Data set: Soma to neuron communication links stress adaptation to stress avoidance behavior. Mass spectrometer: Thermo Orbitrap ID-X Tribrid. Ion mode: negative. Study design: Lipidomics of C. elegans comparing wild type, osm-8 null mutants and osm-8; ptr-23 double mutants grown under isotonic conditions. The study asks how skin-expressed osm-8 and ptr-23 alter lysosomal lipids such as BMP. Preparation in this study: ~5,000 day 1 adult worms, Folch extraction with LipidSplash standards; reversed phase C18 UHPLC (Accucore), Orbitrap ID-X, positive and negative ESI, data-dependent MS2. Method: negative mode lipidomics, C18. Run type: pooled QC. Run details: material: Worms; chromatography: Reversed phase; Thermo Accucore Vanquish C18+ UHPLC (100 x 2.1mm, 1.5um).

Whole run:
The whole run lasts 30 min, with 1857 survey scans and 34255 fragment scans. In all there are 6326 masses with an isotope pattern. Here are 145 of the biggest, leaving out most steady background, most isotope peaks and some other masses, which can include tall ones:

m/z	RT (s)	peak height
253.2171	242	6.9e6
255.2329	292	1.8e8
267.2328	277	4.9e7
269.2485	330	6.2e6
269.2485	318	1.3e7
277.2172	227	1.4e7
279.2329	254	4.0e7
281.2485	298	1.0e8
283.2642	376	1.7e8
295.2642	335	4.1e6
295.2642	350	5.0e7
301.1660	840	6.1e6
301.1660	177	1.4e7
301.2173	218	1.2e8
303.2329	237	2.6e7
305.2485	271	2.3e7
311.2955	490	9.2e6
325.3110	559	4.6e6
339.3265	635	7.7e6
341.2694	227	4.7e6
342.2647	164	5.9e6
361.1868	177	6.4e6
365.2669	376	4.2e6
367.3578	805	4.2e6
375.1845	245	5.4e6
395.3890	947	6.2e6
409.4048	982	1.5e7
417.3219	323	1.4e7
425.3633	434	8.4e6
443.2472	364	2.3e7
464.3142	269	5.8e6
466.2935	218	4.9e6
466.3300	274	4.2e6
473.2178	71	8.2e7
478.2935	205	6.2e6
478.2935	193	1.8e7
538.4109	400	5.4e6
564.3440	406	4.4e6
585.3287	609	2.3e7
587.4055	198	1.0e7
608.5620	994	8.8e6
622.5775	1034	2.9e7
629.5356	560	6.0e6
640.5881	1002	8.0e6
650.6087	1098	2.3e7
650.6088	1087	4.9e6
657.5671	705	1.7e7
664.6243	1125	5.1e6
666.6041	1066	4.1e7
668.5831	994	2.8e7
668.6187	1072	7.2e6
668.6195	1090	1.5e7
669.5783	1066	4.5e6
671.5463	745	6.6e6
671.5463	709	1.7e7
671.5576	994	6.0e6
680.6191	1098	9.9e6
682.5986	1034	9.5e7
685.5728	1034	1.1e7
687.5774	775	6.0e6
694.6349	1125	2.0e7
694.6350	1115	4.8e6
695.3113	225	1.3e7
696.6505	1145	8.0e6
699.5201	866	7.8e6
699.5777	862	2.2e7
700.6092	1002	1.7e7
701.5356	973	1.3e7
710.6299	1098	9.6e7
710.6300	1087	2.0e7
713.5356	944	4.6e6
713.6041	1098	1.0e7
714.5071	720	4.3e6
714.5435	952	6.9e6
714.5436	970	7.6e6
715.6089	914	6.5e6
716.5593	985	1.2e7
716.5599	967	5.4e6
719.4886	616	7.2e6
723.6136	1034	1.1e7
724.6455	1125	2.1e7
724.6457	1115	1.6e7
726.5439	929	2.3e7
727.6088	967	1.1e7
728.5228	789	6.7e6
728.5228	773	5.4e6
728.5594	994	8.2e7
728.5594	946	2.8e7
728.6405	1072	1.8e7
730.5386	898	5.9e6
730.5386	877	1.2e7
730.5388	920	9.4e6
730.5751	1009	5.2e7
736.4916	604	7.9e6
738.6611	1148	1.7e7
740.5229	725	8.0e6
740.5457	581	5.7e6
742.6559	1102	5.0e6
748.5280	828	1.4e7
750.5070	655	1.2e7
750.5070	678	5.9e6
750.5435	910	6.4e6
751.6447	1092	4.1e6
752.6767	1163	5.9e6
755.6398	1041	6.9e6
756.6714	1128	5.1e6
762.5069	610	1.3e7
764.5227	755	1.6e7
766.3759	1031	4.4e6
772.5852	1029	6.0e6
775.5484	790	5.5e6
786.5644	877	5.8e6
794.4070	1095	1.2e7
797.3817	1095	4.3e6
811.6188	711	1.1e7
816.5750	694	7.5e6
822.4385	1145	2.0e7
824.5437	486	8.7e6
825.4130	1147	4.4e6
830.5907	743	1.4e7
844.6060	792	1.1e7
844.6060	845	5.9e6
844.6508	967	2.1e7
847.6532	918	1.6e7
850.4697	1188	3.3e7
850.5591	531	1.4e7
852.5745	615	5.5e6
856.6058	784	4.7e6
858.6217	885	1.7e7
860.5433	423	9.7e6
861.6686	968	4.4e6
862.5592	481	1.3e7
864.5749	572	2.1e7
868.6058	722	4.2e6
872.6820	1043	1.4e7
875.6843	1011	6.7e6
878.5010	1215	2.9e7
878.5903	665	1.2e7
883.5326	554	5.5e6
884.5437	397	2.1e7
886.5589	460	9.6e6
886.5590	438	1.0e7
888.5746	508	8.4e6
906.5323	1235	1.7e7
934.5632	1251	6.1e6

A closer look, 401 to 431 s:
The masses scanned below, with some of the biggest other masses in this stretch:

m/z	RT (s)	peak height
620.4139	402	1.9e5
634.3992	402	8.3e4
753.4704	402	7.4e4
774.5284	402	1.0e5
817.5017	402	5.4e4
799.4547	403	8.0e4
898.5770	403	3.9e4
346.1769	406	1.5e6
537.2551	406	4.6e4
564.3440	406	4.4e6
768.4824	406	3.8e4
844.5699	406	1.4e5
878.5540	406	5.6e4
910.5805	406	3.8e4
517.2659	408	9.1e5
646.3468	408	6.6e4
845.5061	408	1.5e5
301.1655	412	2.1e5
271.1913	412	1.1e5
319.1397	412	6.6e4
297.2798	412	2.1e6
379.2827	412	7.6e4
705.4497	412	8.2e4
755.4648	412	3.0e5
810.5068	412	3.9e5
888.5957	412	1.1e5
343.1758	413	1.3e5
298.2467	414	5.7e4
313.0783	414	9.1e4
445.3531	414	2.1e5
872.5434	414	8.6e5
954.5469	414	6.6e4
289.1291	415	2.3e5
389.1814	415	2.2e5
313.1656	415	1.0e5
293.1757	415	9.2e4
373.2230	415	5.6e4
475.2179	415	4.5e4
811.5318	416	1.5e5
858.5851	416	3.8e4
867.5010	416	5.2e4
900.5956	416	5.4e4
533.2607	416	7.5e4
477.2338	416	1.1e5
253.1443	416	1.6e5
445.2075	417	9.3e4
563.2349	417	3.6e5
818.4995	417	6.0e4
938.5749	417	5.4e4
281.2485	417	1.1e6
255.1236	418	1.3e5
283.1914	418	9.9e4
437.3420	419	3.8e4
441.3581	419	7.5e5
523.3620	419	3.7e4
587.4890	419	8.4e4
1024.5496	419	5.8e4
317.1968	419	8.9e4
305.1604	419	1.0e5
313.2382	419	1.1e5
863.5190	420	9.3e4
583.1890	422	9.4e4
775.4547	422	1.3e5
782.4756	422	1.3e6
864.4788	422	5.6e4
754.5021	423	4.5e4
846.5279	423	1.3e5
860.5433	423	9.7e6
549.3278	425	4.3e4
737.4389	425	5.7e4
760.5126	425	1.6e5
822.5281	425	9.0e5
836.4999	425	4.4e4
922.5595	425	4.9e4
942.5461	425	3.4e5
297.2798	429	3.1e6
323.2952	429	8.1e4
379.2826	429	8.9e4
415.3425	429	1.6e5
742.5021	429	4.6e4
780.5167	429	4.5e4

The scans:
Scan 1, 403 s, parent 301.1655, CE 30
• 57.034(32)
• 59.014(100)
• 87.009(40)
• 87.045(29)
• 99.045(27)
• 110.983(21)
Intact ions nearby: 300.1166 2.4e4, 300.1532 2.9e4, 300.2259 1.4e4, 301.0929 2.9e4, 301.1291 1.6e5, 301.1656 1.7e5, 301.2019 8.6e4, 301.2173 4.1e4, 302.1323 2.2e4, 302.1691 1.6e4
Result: Composition C15H25O6-; not identified further.
Peak formulas, by exact mass:
99.045 = C5H7O2-
87.045 = C4H7O2-
87.009 = C3H3O3-
59.014 = C2H3O2-
57.034 = C3H5O-

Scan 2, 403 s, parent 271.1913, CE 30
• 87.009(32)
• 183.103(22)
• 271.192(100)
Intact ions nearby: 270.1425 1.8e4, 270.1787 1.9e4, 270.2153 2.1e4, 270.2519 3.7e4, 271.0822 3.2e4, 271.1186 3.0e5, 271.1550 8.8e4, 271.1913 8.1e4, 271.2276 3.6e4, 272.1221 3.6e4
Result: Composition C15H27O4-; not identified further.
Peak formulas, by exact mass:
271.192 = C15H27O4- precursor
183.103 = C10H15O3-
87.009 = C3H3O3-

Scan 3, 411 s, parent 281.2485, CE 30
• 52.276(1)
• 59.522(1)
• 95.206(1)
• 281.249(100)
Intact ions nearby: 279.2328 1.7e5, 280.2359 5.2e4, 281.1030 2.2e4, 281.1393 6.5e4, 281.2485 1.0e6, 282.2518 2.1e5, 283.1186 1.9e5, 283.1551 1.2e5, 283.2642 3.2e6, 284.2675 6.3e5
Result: Tentative composition C18H33O2-. May be an in-source fragment.

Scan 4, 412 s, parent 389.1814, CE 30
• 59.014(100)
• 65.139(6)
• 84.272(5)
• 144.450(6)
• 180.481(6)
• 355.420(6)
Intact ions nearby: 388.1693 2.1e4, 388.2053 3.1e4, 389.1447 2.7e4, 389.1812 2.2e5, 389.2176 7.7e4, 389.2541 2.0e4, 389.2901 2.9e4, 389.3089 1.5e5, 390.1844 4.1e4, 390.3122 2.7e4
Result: Composition C18H29O9-; not identified further. The spectrum may be mixed.
Peak formulas, by exact mass:
59.014 = C2H3O2-

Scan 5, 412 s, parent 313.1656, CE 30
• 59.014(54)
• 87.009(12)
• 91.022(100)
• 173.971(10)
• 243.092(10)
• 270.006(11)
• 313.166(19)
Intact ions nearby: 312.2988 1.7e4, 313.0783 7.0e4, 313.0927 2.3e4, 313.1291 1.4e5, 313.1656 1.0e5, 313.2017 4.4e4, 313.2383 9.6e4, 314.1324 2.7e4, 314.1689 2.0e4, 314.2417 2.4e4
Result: Tentative composition C16H25O6-. This scan alone may not settle the call. The spectrum may be mixed.

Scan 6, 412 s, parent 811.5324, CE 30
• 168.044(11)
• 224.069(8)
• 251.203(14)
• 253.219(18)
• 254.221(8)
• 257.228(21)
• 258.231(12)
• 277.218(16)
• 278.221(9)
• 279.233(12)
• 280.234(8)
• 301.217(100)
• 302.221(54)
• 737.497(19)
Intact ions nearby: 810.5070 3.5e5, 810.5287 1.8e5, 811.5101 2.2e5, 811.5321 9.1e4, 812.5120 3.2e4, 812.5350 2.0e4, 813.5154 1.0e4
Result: Tentative composition C44H77NO10P-. Likely class: Glycerophospholipids. What was isolated is the M+1 isotope of that ion. The spectrum may be mixed.

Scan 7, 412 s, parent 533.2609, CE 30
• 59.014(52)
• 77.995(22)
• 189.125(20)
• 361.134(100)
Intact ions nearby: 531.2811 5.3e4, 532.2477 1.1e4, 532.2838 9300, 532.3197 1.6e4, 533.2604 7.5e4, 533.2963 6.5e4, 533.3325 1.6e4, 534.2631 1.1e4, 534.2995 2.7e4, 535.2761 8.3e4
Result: Tentative composition C25H41O12-. This ion alone may not settle the call. The spectrum may be mixed.

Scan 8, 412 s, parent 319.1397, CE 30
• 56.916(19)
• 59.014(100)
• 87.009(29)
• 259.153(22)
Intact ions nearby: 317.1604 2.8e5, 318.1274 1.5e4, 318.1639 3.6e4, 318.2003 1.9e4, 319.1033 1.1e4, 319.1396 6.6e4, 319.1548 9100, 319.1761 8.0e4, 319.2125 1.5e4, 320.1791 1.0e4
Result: Composition C14H23O8-; not identified further.
Peak formulas, by exact mass:
87.009 = C3H3O3-
59.014 = C2H3O2-

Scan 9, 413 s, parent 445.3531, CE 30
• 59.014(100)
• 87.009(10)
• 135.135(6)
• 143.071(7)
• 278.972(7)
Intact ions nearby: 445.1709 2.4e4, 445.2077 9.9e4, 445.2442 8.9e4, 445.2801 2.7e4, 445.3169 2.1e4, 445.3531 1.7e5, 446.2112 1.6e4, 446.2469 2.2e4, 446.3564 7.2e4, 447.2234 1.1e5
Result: Tentative composition C25H49O6-. This scan alone may not settle the call. The spectrum may be mixed.
Peak formulas, by exact mass:
143.071 = C7H11O3-
87.009 = C3H3O3-
59.014 = C2H3O2-

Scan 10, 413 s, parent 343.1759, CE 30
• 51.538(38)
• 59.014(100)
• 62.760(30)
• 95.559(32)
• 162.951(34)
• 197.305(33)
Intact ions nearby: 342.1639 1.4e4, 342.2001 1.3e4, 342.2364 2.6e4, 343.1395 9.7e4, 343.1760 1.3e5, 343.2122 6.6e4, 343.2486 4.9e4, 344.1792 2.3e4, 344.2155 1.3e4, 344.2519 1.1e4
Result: Composition C17H27O7-; not identified further. This scan alone may not settle the call. Some main peaks are unassigned, so the spectrum may be mixed. The spectrum may be mixed.

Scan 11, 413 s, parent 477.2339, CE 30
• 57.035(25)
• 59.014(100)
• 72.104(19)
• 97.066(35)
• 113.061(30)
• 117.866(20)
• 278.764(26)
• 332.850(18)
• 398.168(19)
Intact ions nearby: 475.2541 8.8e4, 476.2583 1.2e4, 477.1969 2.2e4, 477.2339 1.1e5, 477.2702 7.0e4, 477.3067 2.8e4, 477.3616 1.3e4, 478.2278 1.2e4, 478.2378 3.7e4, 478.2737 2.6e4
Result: Tentative composition C22H37O11-. The spectrum may be mixed.
Peak formulas, by exact mass:
113.061 = C6H9O2-
97.066 = C6H9O-
59.014 = C2H3O2-
57.035 = C3H5O-

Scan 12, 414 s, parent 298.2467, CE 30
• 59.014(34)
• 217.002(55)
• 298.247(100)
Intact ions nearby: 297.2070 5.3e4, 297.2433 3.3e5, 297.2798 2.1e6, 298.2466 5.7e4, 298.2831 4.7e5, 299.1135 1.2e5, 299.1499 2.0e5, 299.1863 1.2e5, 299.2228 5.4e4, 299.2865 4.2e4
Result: Tentative composition C18H33O3-. What was isolated is the M+1 isotope of that ion. The spectrum may be mixed.

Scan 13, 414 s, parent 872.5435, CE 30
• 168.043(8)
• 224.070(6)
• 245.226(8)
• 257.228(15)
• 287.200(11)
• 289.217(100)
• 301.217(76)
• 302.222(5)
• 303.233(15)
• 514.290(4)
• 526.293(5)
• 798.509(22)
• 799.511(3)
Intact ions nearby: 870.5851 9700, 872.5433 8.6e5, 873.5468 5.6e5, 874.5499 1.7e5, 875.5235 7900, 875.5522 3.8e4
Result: phosphatidylcholine; PC 19:4_20:5; C47H76NO8P; [M+CH3COO]-.
Peak formulas, by exact mass:
798.509 = C46H73NO8P-
526.293 = C27H45NO7P-
303.233 = C20H31O2-
301.217 = C20H29O2-
289.217 = C19H29O2-
257.228 = C19H29-
224.070 = C7H15NO5P-
168.043 = C4H11NO4P-

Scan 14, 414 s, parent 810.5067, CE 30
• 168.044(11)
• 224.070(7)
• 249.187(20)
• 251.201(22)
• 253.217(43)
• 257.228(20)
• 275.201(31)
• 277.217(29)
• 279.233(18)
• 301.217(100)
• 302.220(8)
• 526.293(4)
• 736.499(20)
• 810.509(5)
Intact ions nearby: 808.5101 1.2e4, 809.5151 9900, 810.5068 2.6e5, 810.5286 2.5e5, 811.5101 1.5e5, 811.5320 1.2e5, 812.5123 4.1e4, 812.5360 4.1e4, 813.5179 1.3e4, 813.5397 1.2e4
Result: Likely formula C47H74NO8P ([M-H]-, ion C47H73NO8P-). Likely class: Glycerophospholipids.
Peak formulas, by exact mass:
810.509 = C47H73NO8P- precursor
526.293 = C27H45NO7P-
301.217 = C20H29O2-
279.233 = C18H31O2-
277.217 = C18H29O2-
275.201 = C18H27O2-
257.228 = C19H29-
253.217 = C16H29O2-
251.201 = C16H27O2-
249.187 = C16H25O2-
224.070 = C7H15NO5P-
168.044 = C4H11NO4P-

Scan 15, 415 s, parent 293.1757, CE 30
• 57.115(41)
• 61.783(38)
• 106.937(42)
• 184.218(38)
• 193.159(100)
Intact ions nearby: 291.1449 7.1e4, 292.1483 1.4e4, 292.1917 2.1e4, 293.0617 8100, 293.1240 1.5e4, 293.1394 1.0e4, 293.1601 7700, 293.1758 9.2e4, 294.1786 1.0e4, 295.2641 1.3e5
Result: Tentative composition C17H25O4-. Some main peaks are unassigned, so the spectrum may be mixed.

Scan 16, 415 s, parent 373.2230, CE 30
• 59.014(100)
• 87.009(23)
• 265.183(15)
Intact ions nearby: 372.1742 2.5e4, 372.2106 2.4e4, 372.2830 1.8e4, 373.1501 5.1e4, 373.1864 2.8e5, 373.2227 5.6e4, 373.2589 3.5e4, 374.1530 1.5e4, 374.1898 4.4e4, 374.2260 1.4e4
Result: Tentative composition C19H33O7-. The spectrum may be mixed.
Peak formulas, by exact mass:
87.009 = C3H3O3-
59.014 = C2H3O2-

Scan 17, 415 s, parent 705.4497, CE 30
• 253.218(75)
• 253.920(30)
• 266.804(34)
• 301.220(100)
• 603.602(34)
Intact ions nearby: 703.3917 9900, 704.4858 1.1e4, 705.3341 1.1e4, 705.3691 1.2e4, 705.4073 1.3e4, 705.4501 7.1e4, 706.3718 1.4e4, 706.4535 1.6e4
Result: Tentative composition C40H66O8P-.

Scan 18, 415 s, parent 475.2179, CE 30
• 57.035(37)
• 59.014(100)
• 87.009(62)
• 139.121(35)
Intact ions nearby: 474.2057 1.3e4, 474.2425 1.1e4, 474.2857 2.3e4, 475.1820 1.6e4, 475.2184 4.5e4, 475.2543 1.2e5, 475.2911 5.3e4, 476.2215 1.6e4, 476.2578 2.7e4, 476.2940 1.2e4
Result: Composition C22H35O11-; not identified further.
Peak formulas, by exact mass:
87.009 = C3H3O3-
59.014 = C2H3O2-
57.035 = C3H5O-

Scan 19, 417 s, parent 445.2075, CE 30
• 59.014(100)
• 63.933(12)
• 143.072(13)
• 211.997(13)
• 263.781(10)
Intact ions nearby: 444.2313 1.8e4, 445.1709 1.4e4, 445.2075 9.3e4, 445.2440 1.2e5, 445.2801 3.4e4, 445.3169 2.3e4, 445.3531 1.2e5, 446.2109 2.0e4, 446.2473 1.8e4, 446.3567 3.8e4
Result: Tentative composition C21H33O10-. The spectrum may be mixed.
Peak formulas, by exact mass:
143.072 = C7H11O3-
59.014 = C2H3O2-

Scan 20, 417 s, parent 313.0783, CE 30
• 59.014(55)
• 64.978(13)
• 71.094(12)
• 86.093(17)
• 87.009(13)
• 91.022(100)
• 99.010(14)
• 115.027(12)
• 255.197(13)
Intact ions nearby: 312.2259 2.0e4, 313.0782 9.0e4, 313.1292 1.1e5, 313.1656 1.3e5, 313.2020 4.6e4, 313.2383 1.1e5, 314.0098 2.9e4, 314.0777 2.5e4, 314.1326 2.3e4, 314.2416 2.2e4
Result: Candidate ion formulas, none certain: C11H21O6S2- 0.20. The spectrum may be mixed.

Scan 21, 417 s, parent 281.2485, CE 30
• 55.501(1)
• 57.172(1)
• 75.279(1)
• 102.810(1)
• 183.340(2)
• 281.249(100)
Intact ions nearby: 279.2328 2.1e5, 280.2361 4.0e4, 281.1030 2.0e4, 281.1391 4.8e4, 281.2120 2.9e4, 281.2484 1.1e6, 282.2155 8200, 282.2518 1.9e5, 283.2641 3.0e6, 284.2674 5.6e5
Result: Tentative composition C18H33O2-. May be an in-source fragment.

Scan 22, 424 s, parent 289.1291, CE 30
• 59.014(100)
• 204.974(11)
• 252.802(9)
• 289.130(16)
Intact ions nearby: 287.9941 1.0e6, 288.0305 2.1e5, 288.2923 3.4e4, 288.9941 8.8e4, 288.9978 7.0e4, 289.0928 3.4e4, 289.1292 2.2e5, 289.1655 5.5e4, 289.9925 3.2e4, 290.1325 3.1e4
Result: Tentative composition C13H21O7-. The spectrum may be mixed.
Peak formulas, by exact mass:
289.130 = C13H21O7- precursor
59.014 = C2H3O2-

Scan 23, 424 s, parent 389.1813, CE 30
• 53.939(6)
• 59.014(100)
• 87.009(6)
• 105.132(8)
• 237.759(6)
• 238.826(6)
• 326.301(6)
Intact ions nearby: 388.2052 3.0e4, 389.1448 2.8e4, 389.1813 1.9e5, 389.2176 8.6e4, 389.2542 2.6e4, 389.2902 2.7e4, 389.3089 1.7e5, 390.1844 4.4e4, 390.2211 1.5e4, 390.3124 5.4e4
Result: Tentative composition C18H29O9-. The spectrum may be mixed.
Peak formulas, by exact mass:
87.009 = C3H3O3-
59.014 = C2H3O2-

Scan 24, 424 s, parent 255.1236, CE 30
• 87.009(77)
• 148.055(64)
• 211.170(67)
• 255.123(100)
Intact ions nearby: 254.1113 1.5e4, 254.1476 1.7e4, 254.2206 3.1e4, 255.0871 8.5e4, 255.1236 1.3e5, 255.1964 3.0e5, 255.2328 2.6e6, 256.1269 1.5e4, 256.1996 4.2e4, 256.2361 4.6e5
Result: Composition C13H19O5-; not identified further. This scan alone may not settle the call. The spectrum may be mixed.

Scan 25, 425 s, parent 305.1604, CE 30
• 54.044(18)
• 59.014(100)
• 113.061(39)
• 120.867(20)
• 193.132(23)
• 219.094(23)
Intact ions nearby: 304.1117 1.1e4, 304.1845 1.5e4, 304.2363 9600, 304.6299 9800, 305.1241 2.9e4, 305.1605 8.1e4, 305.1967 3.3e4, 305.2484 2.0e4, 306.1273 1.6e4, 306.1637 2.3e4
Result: Composition C14H25O7-; not identified further. This scan alone may not settle the call. The spectrum may be mixed.
Peak formulas, by exact mass:
113.061 = C6H9O2-
59.014 = C2H3O2-

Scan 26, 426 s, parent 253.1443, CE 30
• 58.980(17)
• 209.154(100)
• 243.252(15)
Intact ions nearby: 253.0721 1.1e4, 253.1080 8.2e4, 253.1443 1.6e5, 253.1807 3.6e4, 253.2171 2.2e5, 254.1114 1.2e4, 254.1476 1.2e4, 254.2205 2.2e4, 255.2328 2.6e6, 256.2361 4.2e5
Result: Likely formula C14H22O4 ([M-H]-, ion C14H21O4-). The spectrum may be mixed.
Peak formulas, by exact mass:
209.154 = C13H21O2-
Candidates for C14H22O4 [M-H]-, with the chance of each:
0.26 C=C1C(=O)OC(CCCCCCCC)C1C(=O)O
0.03 4-methyl-2-octyl-5-oxo-2H-furan-3-carboxylic acid, CCCCCCCCC1OC(=O)C(C)=C1C(=O)O
0.71 something else

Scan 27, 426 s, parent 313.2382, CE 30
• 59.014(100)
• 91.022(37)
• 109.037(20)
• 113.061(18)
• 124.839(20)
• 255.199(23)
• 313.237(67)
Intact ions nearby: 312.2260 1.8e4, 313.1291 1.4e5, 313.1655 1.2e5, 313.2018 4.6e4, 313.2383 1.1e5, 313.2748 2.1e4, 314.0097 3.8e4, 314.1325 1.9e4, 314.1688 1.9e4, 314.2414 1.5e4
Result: Composition C18H33O4-; not identified further. This scan alone may not settle the call. The spectrum may be mixed.
Peak formulas, by exact mass:
313.237 = C18H33O4- precursor
113.061 = C6H9O2-
59.014 = C2H3O2-

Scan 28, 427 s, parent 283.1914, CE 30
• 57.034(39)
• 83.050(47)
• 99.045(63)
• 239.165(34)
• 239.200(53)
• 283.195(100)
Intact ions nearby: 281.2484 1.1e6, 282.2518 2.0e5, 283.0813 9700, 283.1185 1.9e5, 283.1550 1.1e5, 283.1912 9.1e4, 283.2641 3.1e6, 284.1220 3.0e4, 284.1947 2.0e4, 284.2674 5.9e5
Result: Composition C16H27O4-; not identified further.
Peak formulas, by exact mass:
239.165 = C14H23O3-
99.045 = C5H7O2-
83.050 = C5H7O-
57.034 = C3H5O-

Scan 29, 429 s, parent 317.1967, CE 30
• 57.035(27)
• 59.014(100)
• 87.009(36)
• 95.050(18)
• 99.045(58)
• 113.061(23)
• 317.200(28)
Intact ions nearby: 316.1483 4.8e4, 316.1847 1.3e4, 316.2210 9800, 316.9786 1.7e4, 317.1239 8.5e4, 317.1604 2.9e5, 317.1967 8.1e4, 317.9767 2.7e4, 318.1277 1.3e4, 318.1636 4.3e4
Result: Composition C16H29O6-; not identified further.
Peak formulas, by exact mass:
317.200 = C16H29O6- precursor
113.061 = C6H9O2-
99.045 = C5H7O2-
95.050 = C6H7O-
87.009 = C3H3O3-
59.014 = C2H3O2-
57.035 = C3H5O-

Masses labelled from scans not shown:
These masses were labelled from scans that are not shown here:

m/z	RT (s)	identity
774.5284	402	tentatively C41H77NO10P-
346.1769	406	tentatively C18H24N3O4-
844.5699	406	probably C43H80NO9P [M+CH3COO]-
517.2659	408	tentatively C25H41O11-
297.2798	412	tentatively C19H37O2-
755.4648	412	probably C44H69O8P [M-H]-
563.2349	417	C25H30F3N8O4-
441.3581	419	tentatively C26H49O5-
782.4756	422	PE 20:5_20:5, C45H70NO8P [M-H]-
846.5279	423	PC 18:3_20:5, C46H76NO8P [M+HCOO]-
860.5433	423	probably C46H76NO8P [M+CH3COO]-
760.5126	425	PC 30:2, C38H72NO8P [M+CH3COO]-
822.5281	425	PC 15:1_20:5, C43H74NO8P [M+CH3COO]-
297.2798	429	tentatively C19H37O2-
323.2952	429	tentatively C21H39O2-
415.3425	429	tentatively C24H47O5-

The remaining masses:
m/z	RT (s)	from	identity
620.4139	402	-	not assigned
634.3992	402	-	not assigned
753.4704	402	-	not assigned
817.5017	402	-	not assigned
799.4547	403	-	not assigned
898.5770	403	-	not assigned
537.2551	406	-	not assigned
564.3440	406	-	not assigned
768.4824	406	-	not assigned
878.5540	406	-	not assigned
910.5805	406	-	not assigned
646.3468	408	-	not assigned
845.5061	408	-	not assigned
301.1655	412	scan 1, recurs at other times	C15H25O6- (perhaps background, or a peak's tail)
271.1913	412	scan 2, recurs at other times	C15H27O4- (perhaps background, or a peak's tail)
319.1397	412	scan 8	C14H23O8-
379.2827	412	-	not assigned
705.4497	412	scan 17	tentatively C40H66O8P-
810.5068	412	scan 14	probably C47H74NO8P [M-H]-
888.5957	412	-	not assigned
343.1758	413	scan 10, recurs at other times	probably C17H27O7- (the spectrum may be mixed) (perhaps background, or a peak's tail)
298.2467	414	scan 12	perhaps an isotope peak of C18H33O3-
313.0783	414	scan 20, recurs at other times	not assigned (perhaps background, or a peak's tail)
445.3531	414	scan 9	tentatively C25H49O6- (the spectrum may be mixed)
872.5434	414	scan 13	PC 19:4_20:5, C47H76NO8P [M+CH3COO]-
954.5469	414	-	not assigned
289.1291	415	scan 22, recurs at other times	tentatively C13H21O7- (the spectrum may be mixed) (perhaps background, or a peak's tail)
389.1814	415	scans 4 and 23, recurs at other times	C18H29O9- (the spectrum may be mixed) (perhaps background, or a peak's tail)
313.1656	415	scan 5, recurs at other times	tentatively C16H25O6- (the spectrum may be mixed) (perhaps background, or a peak's tail)
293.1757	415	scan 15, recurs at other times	tentatively C17H25O4- (the spectrum may be mixed) (perhaps background, or a peak's tail)
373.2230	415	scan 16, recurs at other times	tentatively C19H33O7- (the spectrum may be mixed) (perhaps background, or a peak's tail)
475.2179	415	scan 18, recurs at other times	C22H35O11- (perhaps background, or a peak's tail)
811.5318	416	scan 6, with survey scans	probably an isotope peak of 810.5284
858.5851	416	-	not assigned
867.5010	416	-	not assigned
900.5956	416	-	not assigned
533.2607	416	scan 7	tentatively C25H41O12- (the spectrum may be mixed)
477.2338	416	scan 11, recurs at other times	tentatively C22H37O11- (the spectrum may be mixed) (perhaps background, or a peak's tail)
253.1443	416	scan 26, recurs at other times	probably C14H22O4 [M-H]- (the spectrum may be mixed) (perhaps background, or a peak's tail)
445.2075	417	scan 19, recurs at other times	tentatively C21H33O10- (the spectrum may be mixed) (perhaps background, or a peak's tail)
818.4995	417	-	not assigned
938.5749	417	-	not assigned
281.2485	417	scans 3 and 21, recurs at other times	tentatively C18H33O2- (perhaps background, or a peak's tail)
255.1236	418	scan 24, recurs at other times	probably C13H19O5- (the spectrum may be mixed) (perhaps background, or a peak's tail)
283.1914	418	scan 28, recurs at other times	C16H27O4- (perhaps background, or a peak's tail)
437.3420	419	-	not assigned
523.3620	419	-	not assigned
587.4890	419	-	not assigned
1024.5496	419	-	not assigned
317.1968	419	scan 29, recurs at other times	C16H29O6- (perhaps background, or a peak's tail)
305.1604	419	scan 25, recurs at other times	probably C14H25O7- (the spectrum may be mixed) (perhaps background, or a peak's tail)
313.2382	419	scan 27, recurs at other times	probably C18H33O4- (the spectrum may be mixed) (perhaps background, or a peak's tail)
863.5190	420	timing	probably [M+NO3]- of the molecule that gives 860.5433 (C46H76NO8P)
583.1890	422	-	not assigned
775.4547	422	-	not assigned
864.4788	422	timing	probably [M-H+CH3COONa]- of the molecule that gives 782.4756 (PE 20:5_20:5)
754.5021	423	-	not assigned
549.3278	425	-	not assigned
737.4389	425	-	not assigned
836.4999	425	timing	probably [M+Cl]- of the molecule that gives 846.5279 (PC 18:3_20:5)
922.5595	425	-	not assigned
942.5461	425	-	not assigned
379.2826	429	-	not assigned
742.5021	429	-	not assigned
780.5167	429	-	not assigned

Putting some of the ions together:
- At 422 s, 2 masses probably come from one molecule, PE 20:5_20:5 (C45H70NO8P): 782.4756 [M-H]- and 864.4788 [M-H+CH3COONa]-.
- At 423 s, 2 masses probably come from one molecule, PC 18:3_20:5 (C46H76NO8P): 846.5279 [M+HCOO]- and 836.4999 [M+Cl]-.
- At 423 s, 2 masses probably come from one molecule, C46H76NO8P: 860.5433 [M+CH3COO]- and 863.5190 [M+NO3]-.